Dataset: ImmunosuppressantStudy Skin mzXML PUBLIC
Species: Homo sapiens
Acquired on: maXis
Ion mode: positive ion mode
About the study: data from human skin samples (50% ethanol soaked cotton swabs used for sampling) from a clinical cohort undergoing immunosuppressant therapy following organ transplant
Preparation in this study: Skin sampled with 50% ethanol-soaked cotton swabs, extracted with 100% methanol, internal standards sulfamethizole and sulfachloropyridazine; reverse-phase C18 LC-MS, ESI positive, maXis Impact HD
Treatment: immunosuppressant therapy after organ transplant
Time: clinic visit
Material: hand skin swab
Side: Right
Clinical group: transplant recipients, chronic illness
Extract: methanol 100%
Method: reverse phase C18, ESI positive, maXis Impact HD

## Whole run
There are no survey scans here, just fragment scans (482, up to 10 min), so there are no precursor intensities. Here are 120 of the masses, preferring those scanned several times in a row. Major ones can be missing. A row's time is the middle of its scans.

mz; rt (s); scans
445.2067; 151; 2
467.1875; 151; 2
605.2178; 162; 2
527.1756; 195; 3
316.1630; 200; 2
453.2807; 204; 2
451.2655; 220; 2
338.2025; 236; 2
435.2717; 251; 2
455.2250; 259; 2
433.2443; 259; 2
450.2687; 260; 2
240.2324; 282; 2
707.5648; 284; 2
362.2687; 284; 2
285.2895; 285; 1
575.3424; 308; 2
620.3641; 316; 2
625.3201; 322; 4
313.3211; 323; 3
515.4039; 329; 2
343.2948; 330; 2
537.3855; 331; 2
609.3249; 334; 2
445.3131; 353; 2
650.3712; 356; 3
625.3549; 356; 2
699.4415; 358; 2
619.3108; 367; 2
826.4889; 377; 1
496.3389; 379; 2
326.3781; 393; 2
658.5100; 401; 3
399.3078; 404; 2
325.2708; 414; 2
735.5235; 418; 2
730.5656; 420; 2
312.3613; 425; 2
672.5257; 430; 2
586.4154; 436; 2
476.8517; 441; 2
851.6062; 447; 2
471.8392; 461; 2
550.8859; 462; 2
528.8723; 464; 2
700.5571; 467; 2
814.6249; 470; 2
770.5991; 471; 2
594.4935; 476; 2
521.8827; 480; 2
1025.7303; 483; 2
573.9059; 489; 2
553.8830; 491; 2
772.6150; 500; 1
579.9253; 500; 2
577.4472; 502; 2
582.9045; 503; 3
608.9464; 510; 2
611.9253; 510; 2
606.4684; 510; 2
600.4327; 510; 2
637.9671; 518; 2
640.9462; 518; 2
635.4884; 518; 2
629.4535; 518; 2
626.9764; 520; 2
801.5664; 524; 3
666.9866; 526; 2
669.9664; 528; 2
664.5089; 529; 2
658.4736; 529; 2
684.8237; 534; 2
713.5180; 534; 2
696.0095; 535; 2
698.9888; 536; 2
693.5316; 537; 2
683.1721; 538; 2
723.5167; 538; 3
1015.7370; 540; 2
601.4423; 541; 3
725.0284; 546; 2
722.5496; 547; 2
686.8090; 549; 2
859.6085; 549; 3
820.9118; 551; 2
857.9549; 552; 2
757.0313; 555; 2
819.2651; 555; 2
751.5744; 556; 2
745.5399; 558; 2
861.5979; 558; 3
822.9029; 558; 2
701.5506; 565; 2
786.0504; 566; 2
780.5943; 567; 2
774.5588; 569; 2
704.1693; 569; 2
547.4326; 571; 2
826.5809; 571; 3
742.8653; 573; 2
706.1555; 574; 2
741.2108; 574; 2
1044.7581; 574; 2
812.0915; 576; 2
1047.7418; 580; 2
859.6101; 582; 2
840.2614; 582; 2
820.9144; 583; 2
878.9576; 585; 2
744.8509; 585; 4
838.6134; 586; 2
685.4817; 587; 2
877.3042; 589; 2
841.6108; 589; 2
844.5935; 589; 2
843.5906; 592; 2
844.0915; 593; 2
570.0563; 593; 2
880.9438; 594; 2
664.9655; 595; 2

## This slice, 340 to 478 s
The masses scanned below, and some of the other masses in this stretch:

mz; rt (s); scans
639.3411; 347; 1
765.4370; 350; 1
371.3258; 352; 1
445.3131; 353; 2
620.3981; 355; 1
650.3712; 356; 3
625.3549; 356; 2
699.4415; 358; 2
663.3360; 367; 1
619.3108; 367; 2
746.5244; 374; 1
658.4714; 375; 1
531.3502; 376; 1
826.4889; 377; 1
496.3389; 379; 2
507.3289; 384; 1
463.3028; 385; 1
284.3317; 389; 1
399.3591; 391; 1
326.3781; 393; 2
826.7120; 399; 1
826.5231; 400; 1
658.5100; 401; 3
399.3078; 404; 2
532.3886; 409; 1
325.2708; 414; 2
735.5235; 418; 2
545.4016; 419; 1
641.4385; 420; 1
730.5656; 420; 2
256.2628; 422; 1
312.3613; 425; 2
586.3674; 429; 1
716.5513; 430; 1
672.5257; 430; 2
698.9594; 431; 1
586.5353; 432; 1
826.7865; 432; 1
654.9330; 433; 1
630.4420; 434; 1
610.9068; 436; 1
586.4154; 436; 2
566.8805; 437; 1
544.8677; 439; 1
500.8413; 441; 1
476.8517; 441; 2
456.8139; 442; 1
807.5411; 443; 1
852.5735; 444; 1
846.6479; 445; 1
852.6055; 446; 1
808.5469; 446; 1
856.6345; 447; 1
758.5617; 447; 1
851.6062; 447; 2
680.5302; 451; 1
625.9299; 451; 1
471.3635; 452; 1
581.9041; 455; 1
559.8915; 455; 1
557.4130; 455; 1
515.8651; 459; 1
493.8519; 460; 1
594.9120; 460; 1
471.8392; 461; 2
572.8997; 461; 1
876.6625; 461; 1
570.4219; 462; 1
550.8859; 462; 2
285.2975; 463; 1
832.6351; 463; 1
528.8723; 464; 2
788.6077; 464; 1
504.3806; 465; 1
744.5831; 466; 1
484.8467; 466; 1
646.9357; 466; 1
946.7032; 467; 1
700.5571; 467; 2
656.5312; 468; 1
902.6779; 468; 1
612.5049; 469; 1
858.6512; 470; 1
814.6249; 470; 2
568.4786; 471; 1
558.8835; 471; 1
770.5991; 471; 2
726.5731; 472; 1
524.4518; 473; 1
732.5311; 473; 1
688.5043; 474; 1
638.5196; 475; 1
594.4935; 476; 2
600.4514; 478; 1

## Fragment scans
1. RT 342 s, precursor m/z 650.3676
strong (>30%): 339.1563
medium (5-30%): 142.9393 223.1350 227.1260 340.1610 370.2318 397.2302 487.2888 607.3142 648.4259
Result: Unassigned.

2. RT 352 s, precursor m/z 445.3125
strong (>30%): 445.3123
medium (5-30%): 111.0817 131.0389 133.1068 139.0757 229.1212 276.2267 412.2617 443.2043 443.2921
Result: Tentative composition C22H46NaO7+. This ion alone may not settle the call.

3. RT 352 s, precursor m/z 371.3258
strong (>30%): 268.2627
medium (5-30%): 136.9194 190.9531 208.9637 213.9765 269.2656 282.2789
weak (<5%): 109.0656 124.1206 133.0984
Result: Tentative composition C21H43N2O3+.

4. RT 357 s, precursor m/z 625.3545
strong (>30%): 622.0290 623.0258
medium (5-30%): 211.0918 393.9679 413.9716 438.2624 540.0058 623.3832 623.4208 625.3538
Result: Tentative composition C40H49O6+. This spectrum alone may not be enough to confirm it. Much of the strong signal is not assigned to this ion.

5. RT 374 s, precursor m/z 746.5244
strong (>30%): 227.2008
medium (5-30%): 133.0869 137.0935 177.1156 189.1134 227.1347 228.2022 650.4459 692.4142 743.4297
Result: Tentative composition C36H76NO14+.

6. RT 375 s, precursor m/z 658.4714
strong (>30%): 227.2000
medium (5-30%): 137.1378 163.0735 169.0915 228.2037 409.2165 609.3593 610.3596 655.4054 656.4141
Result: Unassigned.

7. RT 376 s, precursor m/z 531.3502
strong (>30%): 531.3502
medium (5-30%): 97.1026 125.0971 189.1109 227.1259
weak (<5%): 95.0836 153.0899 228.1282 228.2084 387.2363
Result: The ion is C28H51O9+. This scan alone may not settle the call.

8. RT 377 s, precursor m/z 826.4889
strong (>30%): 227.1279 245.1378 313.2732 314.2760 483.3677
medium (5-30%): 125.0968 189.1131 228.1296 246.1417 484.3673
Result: Fragments with one fitting formula: 125.0968 C8H13O+.

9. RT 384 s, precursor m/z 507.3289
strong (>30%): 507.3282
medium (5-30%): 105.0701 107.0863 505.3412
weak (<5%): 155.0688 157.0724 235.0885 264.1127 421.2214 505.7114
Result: Tentative composition C27H48NaO7+. This ion alone may not settle the call.

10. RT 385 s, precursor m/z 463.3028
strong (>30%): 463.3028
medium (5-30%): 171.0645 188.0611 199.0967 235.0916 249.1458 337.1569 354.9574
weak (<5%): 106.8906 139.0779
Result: Tentative composition C25H44NaO6+. This ion alone may not settle the call.

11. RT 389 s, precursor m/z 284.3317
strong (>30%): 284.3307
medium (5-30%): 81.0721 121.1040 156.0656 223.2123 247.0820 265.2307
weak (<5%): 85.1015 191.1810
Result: Tentative composition C19H42N+. This scan alone may not settle the call.

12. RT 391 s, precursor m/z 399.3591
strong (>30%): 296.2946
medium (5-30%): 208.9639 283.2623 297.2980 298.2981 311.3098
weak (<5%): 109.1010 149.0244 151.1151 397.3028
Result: [M+H]+ of C23H46N2O3; probably pendecamaine, CCCCCCCCCCCCCCCC(=O)NCCC[N+](C)(C)CC(=O)[O-] or a near isomer. Likely class: Carboxylic acids and derivatives.

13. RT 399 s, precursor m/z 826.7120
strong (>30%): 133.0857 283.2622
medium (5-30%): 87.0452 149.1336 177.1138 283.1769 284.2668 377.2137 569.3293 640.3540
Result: Fragments with one fitting formula: 149.1336 C11H17+.

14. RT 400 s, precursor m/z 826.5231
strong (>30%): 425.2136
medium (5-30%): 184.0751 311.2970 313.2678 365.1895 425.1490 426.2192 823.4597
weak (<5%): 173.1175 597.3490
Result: Fragments: 425.1490 C24H26O5P+, 184.0751 C12H10NO+, 173.1175 C9H17O3+. Tentative composition C44H77NO11P+.

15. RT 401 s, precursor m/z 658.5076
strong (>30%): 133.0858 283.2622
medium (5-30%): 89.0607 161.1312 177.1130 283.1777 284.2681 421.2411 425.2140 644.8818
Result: C33H72NO11+; most likely C33H68O11 as [M+NH4]+. No structure assigned. This scan alone may not settle the call.
Chance of each structure for C33H68O11 [M+NH4]+:
  C13-Alcohol-10-ethoxylate, CCCCCCCCCCCCCOCCOCCOCCOCCOCCOCCOCCOCCOCCOCCO, p=0.39
  other, p=0.61

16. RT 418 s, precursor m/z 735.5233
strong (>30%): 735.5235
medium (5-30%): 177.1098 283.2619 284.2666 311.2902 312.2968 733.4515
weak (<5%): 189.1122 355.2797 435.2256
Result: Tentative composition C37H76NaO12+. This scan alone may not settle the call.

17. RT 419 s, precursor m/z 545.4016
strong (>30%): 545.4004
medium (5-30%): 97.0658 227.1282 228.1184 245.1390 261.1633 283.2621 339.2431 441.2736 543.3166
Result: Fragments with one fitting formula: 97.0658 C6H9O+.

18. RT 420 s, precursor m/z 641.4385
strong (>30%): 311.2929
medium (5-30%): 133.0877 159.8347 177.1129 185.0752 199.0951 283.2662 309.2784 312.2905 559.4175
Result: Unknown.

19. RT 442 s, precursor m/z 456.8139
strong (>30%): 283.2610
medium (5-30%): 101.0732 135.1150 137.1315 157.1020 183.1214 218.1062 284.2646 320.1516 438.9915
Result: Fragments with one fitting formula: 157.1020 C12H13+.

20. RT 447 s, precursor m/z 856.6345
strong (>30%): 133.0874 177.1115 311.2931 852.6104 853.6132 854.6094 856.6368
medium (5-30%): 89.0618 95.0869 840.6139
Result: No annotation.

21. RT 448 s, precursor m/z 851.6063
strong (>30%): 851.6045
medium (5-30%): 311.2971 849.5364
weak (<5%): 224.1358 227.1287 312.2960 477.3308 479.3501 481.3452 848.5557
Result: Tentative composition C43H88NaO14+. This ion alone may not settle the call.

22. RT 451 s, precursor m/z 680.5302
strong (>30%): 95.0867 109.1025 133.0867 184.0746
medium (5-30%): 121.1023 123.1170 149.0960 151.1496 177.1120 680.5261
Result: Fragments with one fitting formula: 133.0867 C6H13O3+, 123.1170 C9H15+, 121.1023 C9H13+. Possible markers: 133.0867 (polyethylene glycol unit).

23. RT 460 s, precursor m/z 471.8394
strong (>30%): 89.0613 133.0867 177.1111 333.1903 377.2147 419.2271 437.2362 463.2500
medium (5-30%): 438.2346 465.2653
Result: Fragments with one fitting formula: 133.0867 C6H13O3+. Possible markers: 133.0867 (polyethylene glycol unit).

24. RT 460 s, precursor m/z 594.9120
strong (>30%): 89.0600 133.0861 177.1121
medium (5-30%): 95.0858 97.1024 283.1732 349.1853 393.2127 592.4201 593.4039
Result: Fragments with one fitting formula: 95.0858 C7H11+, 89.0600 C4H9O2+. Possible markers: 89.0600 (polyethylene glycol unit).

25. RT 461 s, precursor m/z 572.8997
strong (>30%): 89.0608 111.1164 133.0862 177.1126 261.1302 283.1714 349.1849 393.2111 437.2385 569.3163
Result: Fragments with one fitting formula: 133.0862 C6H13O3+, 111.1164 C8H15+. Possible markers: 133.0862 (polyethylene glycol unit).

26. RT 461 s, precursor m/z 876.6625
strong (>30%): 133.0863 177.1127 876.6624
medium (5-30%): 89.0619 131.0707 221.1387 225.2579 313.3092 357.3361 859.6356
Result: Neutral losses: NH3 to 859.6356. Tentatively CCCCCCCCCCCCCCCCOCCOCCOCCOCCOCCOCCOCCOCCOCCOCCOCCOCCOCCOCCO or a related isomer (C44H90O15, [M+NH4]+).
Chance of each structure for C44H90O15 [M+NH4]+:
  CCCCCCCCCCCCCCCCOCCOCCOCCOCCOCCOCCOCCOCCOCCOCCOCCOCCOCCOCCO, p=0.33
  other, p=0.67

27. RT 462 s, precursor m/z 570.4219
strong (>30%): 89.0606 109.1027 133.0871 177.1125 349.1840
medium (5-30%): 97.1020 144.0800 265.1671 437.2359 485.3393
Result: Tentative composition C28H60NO10+.

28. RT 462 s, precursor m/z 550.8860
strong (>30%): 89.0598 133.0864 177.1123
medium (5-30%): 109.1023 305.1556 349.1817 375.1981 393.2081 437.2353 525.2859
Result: Fragments with one fitting formula: 133.0864 C6H13O3+, 89.0598 C4H9O2+. Possible markers: 133.0864 (polyethylene glycol unit), 89.0598 (polyethylene glycol unit).

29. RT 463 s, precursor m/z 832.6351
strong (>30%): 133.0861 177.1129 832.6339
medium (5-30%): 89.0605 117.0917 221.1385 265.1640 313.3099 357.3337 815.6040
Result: C42H90NO14+; most likely C42H86O14 as [M+NH4]+. No structure assigned.
Chance of each structure for C42H86O14 [M+NH4]+:
  CCCCCCCCCCCCCCCCOCCOCCOCCOCCOCCOCCOCCOCCOCCOCCOCCOCCOCCO, p=0.26
  other, p=0.74

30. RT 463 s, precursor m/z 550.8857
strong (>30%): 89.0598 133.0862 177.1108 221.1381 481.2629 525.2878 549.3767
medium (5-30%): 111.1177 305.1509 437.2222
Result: Fragments with one fitting formula: 133.0862 C6H13O3+, 111.1177 C8H15+, 89.0598 C4H9O2+. Possible markers: 133.0862 (polyethylene glycol unit), 89.0598 (polyethylene glycol unit).

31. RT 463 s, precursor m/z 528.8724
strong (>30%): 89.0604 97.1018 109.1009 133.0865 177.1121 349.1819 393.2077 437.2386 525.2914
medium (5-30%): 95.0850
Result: Fragments with one fitting formula: 133.0865 C6H13O3+, 109.1009 C8H13+, 97.1018 C7H13+, 95.0850 C7H11+, 89.0604 C4H9O2+. Possible markers: 133.0865 (polyethylene glycol unit), 89.0604 (polyethylene glycol unit).

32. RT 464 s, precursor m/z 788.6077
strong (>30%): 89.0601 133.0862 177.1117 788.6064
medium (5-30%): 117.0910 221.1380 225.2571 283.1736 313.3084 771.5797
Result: Neutral losses: NH3 to 771.5797. Tentatively CCCCCCCCCCCCCCCCOCCOCCOCCOCCOCCOCCOCCOCCOCCOCCOCCOCCO or a related isomer (C40H82O13, [M+NH4]+).
Chance of each structure for C40H82O13 [M+NH4]+:
  CCCCCCCCCCCCCCCCOCCOCCOCCOCCOCCOCCOCCOCCOCCOCCOCCOCCO, p=0.35
  CCCCCCCCCCCCC(CC)COCCOCCOCCOCCOCCOCCOCCOCCOCCOCCOCCOCCO, p=0.03
  other, p=0.62

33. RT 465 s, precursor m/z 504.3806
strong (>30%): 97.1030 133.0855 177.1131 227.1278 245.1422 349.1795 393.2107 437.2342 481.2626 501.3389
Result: Tentative composition C27H55NO5P+. Much of the strong signal is not assigned to this ion.

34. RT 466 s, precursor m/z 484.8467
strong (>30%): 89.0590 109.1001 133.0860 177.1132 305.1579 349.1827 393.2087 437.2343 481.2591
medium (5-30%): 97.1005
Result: Fragments with one fitting formula: 97.1005 C7H13+, 89.0590 C4H9O2+. Possible markers: 89.0590 (polyethylene glycol unit).

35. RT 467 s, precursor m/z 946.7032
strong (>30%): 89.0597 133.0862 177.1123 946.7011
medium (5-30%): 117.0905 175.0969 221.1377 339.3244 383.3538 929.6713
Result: Fragments with one fitting formula: 89.0597 C4H9O2+. Possible markers: 89.0597 (polyethylene glycol unit).

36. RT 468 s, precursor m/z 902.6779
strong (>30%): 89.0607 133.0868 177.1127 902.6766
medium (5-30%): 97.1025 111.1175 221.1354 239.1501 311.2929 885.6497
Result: Neutral losses: NH3 to 885.6497. Fragments with one fitting formula: 133.0868 C6H13O3+, 111.1175 C8H15+, 89.0607 C4H9O2+. Possible markers: 133.0868 (polyethylene glycol unit), 89.0607 (polyethylene glycol unit).

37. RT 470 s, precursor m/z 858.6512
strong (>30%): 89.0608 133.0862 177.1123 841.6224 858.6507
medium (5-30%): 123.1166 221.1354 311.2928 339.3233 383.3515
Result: Neutral losses: NH3 to 841.6224. Fragments with one fitting formula: 123.1166 C9H15+.

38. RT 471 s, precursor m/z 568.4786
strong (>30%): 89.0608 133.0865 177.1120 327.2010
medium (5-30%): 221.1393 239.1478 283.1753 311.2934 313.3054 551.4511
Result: Neutral losses: NH3 to 551.4511. Tentatively CCCCCCCCCCCCCCCCOCCOCCOCCOCCOCCOCCOCCO or a related isomer (C30H62O8, [M+NH4]+). Likely class: Organooxygen compounds.

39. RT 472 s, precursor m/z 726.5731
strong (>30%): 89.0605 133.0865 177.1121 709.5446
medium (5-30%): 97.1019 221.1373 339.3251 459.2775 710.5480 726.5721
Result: Neutral losses: NH3 to 709.5446. Tentatively CCCCCCCCC=CCCCCCCCCOCCOCCOCCOCCOCCOCCOCCOCCOCCOCCO or a related isomer (C38H76O11, [M+NH4]+). Likely class: Organooxygen compounds.
Chance of each structure for C38H76O11 [M+NH4]+:
  CCCCCCCCC=CCCCCCCCCOCCOCCOCCOCCOCCOCCOCCOCCOCCOCCO, p=0.39
  other, p=0.61

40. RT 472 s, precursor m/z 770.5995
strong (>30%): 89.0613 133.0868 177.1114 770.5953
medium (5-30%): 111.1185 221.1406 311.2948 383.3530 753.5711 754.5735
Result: Neutral losses: NH3 to 753.5711. Tentative composition C40H84NO12+.

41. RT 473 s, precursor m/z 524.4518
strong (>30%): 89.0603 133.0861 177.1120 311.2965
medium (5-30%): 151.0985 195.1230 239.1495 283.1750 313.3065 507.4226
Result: C28H62NO7+; most likely C28H58O7 as [M+NH4]+. No structure assigned. Likely class: Organooxygen compounds.
Chance of each structure for C28H58O7 [M+NH4]+:
  CCCCCCCCCCCCCCCCOCCOCCOCCOCCOCCOCCO, p=0.44
  CCCCCCCCOCCOCCOCCOCCOCCOCCOCCCCCCCC, p=0.05
  CCCCCCCCCCOCCOCCOCCOCCOCCOCCOCCCCCC, p=0.04
  other, p=0.47

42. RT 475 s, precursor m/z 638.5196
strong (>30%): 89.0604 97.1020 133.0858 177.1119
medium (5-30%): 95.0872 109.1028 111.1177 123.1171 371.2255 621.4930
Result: Neutral losses: NH3 to 621.4930. Tentatively CCCCCCCCC=CCCCCCCCCOCCOCCOCCOCCOCCOCCOCCOCCO or a related isomer (C34H68O9, [M+NH4]+).

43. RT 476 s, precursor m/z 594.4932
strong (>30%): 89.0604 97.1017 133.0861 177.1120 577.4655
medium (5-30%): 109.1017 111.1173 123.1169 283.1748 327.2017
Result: Neutral losses: NH3 to 577.4655. Tentatively CCCCCCCCC=CCCCCCCCCOCCOCCOCCOCCOCCOCCOCCO or a related isomer (C32H64O8, [M+NH4]+).
Chance of each structure for C32H64O8 [M+NH4]+:
  CCCCCCCCC=CCCCCCCCCOCCOCCOCCOCCOCCOCCOCCO, p=0.38
  other, p=0.62

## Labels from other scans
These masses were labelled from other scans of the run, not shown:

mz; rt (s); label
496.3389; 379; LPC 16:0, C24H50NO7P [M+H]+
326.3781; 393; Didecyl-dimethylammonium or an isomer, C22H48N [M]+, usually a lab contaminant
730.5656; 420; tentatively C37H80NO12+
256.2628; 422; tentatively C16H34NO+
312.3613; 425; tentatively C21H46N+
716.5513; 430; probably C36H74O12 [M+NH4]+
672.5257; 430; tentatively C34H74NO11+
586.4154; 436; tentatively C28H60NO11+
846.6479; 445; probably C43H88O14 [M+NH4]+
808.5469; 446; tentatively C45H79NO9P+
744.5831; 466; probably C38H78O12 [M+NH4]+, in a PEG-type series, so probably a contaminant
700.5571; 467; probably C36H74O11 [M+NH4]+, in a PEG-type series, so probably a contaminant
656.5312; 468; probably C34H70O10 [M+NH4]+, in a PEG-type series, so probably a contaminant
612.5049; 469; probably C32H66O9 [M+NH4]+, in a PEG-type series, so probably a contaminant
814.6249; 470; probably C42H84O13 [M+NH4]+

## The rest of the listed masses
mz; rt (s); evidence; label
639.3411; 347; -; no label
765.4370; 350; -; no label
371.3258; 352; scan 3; tentatively C21H43N2O3+
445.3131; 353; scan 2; tentatively C22H46NaO7+
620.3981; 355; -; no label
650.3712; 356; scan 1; no label
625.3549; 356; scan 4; tentatively C40H49O6+ (the spectrum may be mixed)
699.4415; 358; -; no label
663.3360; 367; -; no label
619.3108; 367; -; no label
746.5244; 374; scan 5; tentatively C36H76NO14+
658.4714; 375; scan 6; no label
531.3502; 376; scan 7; probably C28H51O9+
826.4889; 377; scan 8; no label
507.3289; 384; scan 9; tentatively C27H48NaO7+
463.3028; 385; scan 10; tentatively C25H44NaO6+
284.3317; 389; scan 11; tentatively C19H42N+
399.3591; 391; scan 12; likely pendecamaine or an isomer, C23H46N2O3 [M+H]+, usually a lab contaminant
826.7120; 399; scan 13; no label
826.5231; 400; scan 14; tentatively C44H77NO11P+
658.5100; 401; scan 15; probably C33H68O11 [M+NH4]+
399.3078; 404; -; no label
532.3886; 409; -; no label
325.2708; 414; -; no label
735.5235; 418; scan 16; tentatively C37H76NaO12+
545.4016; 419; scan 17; no label
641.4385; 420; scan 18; no label
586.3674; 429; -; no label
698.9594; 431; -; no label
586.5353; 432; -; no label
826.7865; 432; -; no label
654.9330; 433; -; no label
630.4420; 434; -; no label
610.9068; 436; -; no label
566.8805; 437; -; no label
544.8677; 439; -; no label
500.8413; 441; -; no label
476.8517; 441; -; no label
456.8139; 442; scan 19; no label
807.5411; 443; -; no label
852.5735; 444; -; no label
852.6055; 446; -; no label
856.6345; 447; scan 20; no label
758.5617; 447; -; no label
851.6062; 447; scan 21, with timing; probably [M+Na]+ of the molecule that gives 846.6479 (C43H88O14)
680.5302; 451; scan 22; no label
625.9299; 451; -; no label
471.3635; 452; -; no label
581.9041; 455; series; likely a PEG-type polymer or detergent, in a series 44.026 Da apart in neutral mass
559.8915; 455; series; likely a PEG-type polymer or detergent, in a series 44.026 Da apart in neutral mass
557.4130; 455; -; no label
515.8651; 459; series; likely a PEG-type polymer or detergent, in a series 44.026 Da apart in neutral mass
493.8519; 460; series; likely a PEG-type polymer or detergent, in a series 44.026 Da apart in neutral mass
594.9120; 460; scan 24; no label
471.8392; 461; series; likely a PEG-type polymer or detergent, in a series 44.026 Da apart in neutral mass
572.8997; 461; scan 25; no label
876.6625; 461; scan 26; tentatively CCCCCCCCCCCCCCCCOCCOCCOCCOCCOCCOCCOCCOCCOCCOCCOCCOCCOCCOCCO or an isomer, C44H90O15 [M+NH4]+, usually a lab contaminant
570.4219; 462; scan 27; tentatively C28H60NO10+
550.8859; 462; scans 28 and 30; no label
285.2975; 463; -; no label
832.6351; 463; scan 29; probably C42H86O14 [M+NH4]+, in a PEG-type series, so probably a contaminant
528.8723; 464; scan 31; no label
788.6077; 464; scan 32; tentatively CCCCCCCCCCCCCCCCOCCOCCOCCOCCOCCOCCOCCOCCOCCOCCOCCOCCO or an isomer, C40H82O13 [M+NH4]+, usually a lab contaminant
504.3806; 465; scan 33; tentatively C27H55NO5P+ (the spectrum may be mixed)
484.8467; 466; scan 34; no label
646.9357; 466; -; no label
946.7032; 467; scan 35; no label
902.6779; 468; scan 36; no label
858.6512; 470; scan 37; no label
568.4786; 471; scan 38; tentatively CCCCCCCCCCCCCCCCOCCOCCOCCOCCOCCOCCOCCO or an isomer, C30H62O8 [M+NH4]+, usually a lab contaminant
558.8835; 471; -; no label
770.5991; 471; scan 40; tentatively C40H84NO12+
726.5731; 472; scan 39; tentatively CCCCCCCCC=CCCCCCCCCOCCOCCOCCOCCOCCOCCOCCOCCOCCOCCO or an isomer, C38H76O11 [M+NH4]+, usually a lab contaminant
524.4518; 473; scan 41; probably C28H58O7 [M+NH4]+, in a PEG-type series, so probably a contaminant
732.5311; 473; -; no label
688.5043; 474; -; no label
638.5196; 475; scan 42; tentatively CCCCCCCCC=CCCCCCCCCOCCOCCOCCOCCOCCOCCOCCOCCO or an isomer, C34H68O9 [M+NH4]+, usually a lab contaminant
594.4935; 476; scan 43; tentatively CCCCCCCCC=CCCCCCCCCOCCOCCOCCOCCOCCOCCOCCO or an isomer, C32H64O8 [M+NH4]+, usually a lab contaminant
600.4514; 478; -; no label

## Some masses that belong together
- At 445 s, 2 masses probably come from one molecule, C43H88O14: 846.6479 [M+NH4]+ and 851.6062 [M+Na]+.